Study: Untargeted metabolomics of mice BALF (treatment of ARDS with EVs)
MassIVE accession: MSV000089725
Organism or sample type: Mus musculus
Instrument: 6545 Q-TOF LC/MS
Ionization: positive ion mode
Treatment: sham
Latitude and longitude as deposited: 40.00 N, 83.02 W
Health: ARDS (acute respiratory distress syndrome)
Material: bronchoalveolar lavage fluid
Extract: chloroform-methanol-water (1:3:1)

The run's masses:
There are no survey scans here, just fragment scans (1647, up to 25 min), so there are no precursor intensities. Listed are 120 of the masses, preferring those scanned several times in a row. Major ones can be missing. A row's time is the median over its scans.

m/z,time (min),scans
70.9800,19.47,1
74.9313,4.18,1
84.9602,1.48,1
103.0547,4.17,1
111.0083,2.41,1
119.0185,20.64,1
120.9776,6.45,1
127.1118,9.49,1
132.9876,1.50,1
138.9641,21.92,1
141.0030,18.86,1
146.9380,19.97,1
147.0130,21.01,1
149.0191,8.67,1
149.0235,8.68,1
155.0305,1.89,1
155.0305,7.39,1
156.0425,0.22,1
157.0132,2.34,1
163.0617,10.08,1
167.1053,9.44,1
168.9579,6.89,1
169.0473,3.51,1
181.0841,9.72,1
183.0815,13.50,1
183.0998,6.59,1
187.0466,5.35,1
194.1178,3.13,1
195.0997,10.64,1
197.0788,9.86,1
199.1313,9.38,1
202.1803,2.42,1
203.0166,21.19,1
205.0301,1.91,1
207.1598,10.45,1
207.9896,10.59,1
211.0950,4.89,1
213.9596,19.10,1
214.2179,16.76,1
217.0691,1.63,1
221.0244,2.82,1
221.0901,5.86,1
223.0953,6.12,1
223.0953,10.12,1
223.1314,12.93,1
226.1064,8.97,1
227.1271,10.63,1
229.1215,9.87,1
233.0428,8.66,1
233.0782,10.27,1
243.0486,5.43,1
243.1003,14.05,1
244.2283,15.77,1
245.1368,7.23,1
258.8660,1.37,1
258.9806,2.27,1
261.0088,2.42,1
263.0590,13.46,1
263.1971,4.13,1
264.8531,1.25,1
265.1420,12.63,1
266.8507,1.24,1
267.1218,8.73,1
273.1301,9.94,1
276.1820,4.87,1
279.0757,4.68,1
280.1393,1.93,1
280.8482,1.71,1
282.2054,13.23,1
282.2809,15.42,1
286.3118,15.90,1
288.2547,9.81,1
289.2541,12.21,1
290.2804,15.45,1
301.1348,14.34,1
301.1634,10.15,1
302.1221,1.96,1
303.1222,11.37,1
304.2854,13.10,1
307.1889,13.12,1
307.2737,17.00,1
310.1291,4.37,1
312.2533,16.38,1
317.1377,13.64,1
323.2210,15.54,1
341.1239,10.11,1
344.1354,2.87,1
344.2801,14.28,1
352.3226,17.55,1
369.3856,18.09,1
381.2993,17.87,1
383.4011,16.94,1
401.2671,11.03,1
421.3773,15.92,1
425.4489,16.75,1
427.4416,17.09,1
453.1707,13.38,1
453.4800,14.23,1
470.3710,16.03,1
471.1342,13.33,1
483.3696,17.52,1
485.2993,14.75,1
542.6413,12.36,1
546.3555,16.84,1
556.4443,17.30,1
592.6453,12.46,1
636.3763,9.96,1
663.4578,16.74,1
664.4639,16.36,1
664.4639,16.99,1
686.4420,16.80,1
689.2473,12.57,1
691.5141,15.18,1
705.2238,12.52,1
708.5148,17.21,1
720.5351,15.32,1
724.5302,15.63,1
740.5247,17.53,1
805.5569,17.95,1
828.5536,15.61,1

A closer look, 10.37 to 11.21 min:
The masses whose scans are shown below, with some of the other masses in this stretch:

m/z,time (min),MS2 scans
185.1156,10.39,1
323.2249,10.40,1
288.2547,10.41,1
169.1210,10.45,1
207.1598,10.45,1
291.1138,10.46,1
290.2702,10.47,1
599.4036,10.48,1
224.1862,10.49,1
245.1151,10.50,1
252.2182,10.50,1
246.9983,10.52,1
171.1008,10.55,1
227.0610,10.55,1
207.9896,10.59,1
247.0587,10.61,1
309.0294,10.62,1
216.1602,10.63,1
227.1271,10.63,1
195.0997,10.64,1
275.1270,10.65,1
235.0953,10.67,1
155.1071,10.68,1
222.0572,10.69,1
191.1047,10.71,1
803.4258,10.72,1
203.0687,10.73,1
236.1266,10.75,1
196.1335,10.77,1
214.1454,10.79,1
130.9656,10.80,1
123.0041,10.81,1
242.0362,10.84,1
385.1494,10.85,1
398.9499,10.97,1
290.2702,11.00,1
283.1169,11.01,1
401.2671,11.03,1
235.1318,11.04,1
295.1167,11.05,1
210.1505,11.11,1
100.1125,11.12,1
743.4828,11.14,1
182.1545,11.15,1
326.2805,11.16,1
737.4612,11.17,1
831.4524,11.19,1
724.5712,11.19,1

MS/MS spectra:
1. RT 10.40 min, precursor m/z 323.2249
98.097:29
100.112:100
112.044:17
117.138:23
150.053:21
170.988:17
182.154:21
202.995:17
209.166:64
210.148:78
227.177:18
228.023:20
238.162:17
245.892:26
Unknown.

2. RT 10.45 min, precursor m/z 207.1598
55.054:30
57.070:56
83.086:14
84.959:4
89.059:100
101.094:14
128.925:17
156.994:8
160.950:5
Likely Triethylene glycol monobutyl ether, CCCCOCCOCCOCCO (C10H22O4, [M+H]+). Class: Organooxygen compounds.
Possible structures for C10H22O4 [M+H]+ (probability): Triethylene glycol monobutyl ether, CCCCOCCOCCOCCO: 0.88 | other: 0.12
Peak formulas, by exact mass: 55.054 C4H7+ | 57.070 C4H9+ from *CCCC | 83.086 C6H11+ | 89.059 C4H9O2+ from *CCOCCO

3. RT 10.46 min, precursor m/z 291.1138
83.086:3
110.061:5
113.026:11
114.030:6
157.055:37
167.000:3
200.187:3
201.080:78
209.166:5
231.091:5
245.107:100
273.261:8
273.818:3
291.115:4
Losses from the precursor: CH2O2 to 245.107. Candidate ion formulas, none certain: C10H19N4O4S+, score 0.55. Top candidate: [M+H]+ of C10H18N4O4S. Under C10H19N4O4S+: assigned product ions: 245.107 C9H17N4O2S+, 231.091 C8H15N4O2S+, 201.080 C7H13N4OS+, 157.055 C5H9N4S+, 114.030 C3H4N3O2+, 110.061 C6H8NO+.

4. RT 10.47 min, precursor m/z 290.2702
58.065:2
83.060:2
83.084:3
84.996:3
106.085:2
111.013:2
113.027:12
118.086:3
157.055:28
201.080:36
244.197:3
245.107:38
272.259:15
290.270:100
Losses from the precursor: H2O to 272.259.

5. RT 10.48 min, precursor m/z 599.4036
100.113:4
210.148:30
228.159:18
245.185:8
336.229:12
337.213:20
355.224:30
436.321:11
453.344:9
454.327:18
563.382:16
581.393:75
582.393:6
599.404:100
Likely formula C30H54N4O8 ([M+H]+, ion C30H55N4O8+).
Possible structures for C30H54N4O8 [M+H]+ (probability): O=C(O)CCCCC(=O)NCCCCCCNC(=O)CCCCC(=O)NCCCCCCNC(=O)CCCCC(=O)O (in silico): 0.13 | O=C(O)CCCCCNC(=O)CCCCCNC(=O)CCCCCNC(=O)CCCCCNC(=O)CCCCC(=O)O: 0.05 | O=C(O)CCCCCNC(=O)CCCCCNC(=O)CCCCC(=O)NCCCCCC(=O)NCCCCCC(=O)O: 0.03 | other: 0.79
Peak formulas, by exact mass: 100.113 C6H14N+ | 210.148 C12H20NO2+ | 228.159 C12H22NO3+ | 245.185 C12H25N2O3+ | 336.229 C18H30N3O3+ | 337.213 C18H29N2O4+ | 355.224 C18H31N2O5+ | 436.321 C29H42NO2+ | 453.344 C24H45N4O4+ | 454.327 C24H44N3O5+ | 563.382 C30H51N4O6+ loss of 2 H2O | 581.393 C30H53N4O7+ loss of H2O | 599.404 C30H55N4O8+ precursor

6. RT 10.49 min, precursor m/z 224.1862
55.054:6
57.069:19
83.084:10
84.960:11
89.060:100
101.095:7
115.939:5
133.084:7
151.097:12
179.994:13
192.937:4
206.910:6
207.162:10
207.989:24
Comes out with scan 2, and together they fit one molecule, C10H22O4, as [M+H]+ there and [M+NH4]+ here. Likely Triethylene glycol monobutyl ether, CCCCOCCOCCOCCO (C10H22O4, [M+NH4]+). Class: Organooxygen compounds.
Possible structures for C10H22O4 [M+NH4]+ (probability): Triethylene glycol monobutyl ether, CCCCOCCOCCOCCO: 0.75 | other: 0.25
Peak formulas, by exact mass: 55.054 C4H7+ | 89.060 C4H9O2+ from *CCOCCO | 151.097 C6H15O4+ from *OCCOCCOCCO

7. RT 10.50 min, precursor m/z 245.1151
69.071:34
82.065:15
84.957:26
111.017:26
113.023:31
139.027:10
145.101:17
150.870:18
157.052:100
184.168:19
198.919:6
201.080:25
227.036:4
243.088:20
Appears at about the same time as scan 2, and together they fit one molecule, C10H22O4, as [M+H]+ there and [M+K]+ here. Without that clue: No annotation.

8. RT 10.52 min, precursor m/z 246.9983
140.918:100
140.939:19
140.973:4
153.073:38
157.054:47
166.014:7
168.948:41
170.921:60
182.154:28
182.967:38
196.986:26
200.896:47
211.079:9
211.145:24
Reads as inorganic or metal-containing ion.

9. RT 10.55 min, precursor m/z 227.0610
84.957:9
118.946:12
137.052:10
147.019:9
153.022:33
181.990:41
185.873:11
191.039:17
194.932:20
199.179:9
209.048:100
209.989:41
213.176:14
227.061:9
Ion formula probably C8H11N4O2S+.

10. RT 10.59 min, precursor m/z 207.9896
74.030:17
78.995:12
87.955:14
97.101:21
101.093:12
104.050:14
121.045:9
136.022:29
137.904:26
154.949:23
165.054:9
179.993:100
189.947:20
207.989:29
Losses from the precursor: CO to 179.993. Candidate ion formulas, none certain: C9H6NOS2+, score 0.68. Top candidate: [M+H]+ of C9H5NOS2. Under C9H6NOS2+: fragments: 179.993 C8H6NS2+, 136.022 C7H6NS+, 104.050 C7H6N+.

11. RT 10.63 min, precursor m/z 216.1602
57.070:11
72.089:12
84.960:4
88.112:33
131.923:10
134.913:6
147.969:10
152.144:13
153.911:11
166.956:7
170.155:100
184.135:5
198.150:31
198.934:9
Likely formula C11H21NO3 ([M+H]+, ion C11H22NO3+). Class: Carboxylic acids and derivatives.
Peak formulas, by exact mass: 57.070 C4H9+ | 88.112 C5H14N+ | 152.144 C10H18N+ loss of CH2O2 + H2O | 170.155 C10H20NO+ loss of CH2O2 | 198.150 C11H20NO2+ loss of H2O

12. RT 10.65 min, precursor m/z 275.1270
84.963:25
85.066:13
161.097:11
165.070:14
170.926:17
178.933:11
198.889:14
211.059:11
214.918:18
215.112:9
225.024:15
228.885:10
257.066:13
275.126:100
No confident match or formula.

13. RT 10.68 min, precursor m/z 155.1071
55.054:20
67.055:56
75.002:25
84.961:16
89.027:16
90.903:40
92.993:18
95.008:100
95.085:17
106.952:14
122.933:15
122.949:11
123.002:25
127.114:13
Ion formula probably C9H15O2+. Much of the strong signal is not assigned to this ion.

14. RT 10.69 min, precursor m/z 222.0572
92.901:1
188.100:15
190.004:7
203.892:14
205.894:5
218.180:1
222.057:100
The ion is C9H13NNaO2S+. Another ion of the same compound would help confirm this.

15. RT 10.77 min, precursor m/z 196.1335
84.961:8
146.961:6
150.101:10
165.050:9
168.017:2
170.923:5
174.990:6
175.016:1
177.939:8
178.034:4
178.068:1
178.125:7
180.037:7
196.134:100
Ion formula probably C11H18NO2+.

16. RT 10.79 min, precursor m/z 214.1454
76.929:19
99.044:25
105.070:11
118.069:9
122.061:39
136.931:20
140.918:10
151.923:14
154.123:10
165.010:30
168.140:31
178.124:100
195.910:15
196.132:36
Ion formula probably C11H20NO3+.

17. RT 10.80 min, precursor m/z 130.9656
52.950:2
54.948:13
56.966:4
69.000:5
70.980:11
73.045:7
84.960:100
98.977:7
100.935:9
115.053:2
Reads as inorganic or metal-containing ion.

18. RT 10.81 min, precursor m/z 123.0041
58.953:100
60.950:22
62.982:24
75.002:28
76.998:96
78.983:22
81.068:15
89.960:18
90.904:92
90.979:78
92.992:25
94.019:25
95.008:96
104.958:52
Reads as inorganic or metal-containing ion. This scan alone may not settle the call.

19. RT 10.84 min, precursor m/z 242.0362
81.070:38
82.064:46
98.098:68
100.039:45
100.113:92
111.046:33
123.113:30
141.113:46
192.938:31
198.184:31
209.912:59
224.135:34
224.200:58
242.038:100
Unknown.

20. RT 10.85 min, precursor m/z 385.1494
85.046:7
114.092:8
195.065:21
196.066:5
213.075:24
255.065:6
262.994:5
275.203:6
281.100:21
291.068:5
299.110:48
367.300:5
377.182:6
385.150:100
Ion formula probably C16H26NaO9+.
Peak formulas, by exact mass: 195.065 C10H11O4+ | 213.075 C10H13O5+ | 281.100 C12H18NaO6+ | 291.068 C9H16NaO9+ loss of C7H10 | 299.110 C12H20NaO7+ loss of C4H6O2 | 385.150 C16H26NaO9+ precursor

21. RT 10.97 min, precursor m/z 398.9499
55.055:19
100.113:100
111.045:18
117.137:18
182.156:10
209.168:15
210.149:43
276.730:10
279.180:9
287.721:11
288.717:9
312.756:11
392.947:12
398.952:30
No confident match or formula.

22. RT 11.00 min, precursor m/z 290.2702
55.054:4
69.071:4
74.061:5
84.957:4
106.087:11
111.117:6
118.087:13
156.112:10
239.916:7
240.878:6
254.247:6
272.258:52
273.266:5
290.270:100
Ion formula probably C16H36NO3+.
Peak formulas, by exact mass: 55.054 C4H7+ | 106.087 C4H12NO2+ | 111.117 C8H15+ | 118.087 C5H12NO2+ | 254.247 C16H32NO+ loss of 2 H2O | 272.258 C16H34NO2+ loss of H2O | 290.270 C16H36NO3+ precursor

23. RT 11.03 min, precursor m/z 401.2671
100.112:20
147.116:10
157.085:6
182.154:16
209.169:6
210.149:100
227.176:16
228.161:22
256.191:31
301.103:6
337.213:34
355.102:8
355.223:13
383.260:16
Losses from the precursor: C2H6O to 355.223. Candidate ion formulas, none certain: C20H37N2O6+, score 0.54. Top candidate: [M+H]+ of C20H36N2O6. Under C20H37N2O6+: assigned ions: 355.223 C18H31N2O5+, 337.213 C18H29N2O4+, 256.191 C14H26NO3+, 228.161 C12H22NO3+, 227.176 C12H23N2O2+, 210.149 C12H20NO2+, 182.154 C11H20NO+, 157.085 C8H13O3+, 147.116 C11H15+, 100.112 C6H14N+.

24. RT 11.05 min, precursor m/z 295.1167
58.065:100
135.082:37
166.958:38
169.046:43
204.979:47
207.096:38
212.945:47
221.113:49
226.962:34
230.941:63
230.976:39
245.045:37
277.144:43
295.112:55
Not annotated.

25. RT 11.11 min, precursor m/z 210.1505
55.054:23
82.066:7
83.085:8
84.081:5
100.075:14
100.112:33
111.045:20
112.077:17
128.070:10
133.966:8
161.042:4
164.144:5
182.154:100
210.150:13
The ion is C12H20NO2+.
Peak formulas, by exact mass: 55.054 C4H7+ | 82.066 C5H8N+ | 84.081 C5H10N+ | 100.075 C5H10NO+ | 100.112 C6H14N+ | 112.077 C6H10NO+ loss of C6H10O | 164.144 C11H18N+ loss of CH2O2 | 182.154 C11H20NO+ loss of CO | 210.150 C12H20NO2+ precursor

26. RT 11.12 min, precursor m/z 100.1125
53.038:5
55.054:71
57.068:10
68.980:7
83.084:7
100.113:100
The ion is C6H14N+. Class: Organonitrogen compounds.
Peak formulas, by exact mass: 53.038 C4H5+ | 55.054 C4H7+ loss of C2H7N | 100.113 C6H14N+ precursor

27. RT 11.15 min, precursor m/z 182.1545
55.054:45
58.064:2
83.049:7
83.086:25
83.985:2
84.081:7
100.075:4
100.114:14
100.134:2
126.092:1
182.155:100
Likely formula C11H19NO ([M+H]+, ion C11H20NO+).
Peak formulas, by exact mass: 55.054 C4H7+ | 83.049 C5H7O+ loss of C6H13N | 83.086 C6H11+ loss of C5H9NO | 84.081 C5H10N+ loss of C6H10O | 182.155 C11H20NO+ precursor

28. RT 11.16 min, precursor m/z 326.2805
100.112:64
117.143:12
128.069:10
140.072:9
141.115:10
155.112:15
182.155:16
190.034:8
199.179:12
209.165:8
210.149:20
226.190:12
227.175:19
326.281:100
Ion formula probably C18H36N3O2+. This scan alone may not settle the call.
Possible structures for C18H35N3O2 [M+H]+ (probability): C=CCCCCNC(=O)CCCCC(=O)NCCCCCCN (in silico): 0.10 | other: 0.90
Peak formulas, by exact mass: 100.112 C6H14N+ | 182.155 C11H20NO+ | 209.165 C12H21N2O+ | 210.149 C12H20NO2+ | 227.175 C12H23N2O2+ loss of C6H13N | 326.281 C18H36N3O2+ precursor

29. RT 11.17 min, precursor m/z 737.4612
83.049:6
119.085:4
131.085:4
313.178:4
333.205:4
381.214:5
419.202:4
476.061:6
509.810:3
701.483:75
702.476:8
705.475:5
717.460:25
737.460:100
Losses from the precursor: HCl to 701.483.

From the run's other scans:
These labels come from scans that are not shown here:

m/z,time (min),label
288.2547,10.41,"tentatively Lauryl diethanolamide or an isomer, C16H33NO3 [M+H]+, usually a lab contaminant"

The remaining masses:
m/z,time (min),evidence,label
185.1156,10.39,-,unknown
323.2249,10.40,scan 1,unknown
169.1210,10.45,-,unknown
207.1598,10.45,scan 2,"likely Triethylene glycol monobutyl ether, C10H22O4 [M+H]+, usually a lab contaminant"
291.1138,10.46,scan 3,unknown
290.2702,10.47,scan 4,unknown
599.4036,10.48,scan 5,probably C30H54N4O8 [M+H]+
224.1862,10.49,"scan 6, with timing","probably [M+NH4]+ of the molecule that gives 207.1598 (likely Triethylene glycol monobutyl ether), usually a lab contaminant"
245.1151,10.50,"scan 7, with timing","probably [M+K]+ of the molecule that gives 207.1598 (likely Triethylene glycol monobutyl ether), usually a lab contaminant"
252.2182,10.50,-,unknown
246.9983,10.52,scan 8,probably an inorganic or metal-containing ion
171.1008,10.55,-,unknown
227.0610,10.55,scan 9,tentatively C8H11N4O2S+
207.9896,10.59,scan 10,unknown
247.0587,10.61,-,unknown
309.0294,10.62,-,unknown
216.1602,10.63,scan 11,probably C11H21NO3 [M+H]+
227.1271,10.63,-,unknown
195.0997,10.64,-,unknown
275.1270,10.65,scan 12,unknown
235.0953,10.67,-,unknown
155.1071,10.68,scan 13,tentatively C9H15O2+ (the spectrum may be mixed)
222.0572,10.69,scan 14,probably C9H13NNaO2S+
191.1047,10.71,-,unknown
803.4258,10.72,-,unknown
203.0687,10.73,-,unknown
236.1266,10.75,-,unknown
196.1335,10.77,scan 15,tentatively C11H18NO2+
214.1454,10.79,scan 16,tentatively C11H20NO3+
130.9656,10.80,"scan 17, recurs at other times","probably an inorganic or metal-containing ion (perhaps background, or a peak's tail)"
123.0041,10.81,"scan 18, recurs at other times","probably an inorganic or metal-containing ion (perhaps background, or a peak's tail)"
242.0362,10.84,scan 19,unknown
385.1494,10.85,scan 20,tentatively C16H26NaO9+
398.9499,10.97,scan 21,unknown
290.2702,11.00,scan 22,tentatively C16H36NO3+
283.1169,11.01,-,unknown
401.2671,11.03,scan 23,unknown
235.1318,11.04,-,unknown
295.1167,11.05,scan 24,unknown
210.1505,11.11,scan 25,C12H20NO2+
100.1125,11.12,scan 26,C6H14N+
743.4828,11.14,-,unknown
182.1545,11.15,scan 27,probably C11H19NO [M+H]+
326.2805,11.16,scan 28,tentatively C18H36N3O2+
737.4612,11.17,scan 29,unknown
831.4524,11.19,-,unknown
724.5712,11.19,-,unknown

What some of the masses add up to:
- At 10.45 min, 3 masses probably come from one molecule, likely Triethylene glycol monobutyl ether (C10H22O4), usually a lab contaminant: 207.1598 [M+H]+, 224.1862 [M+NH4]+ and 245.1151 [M+K]+.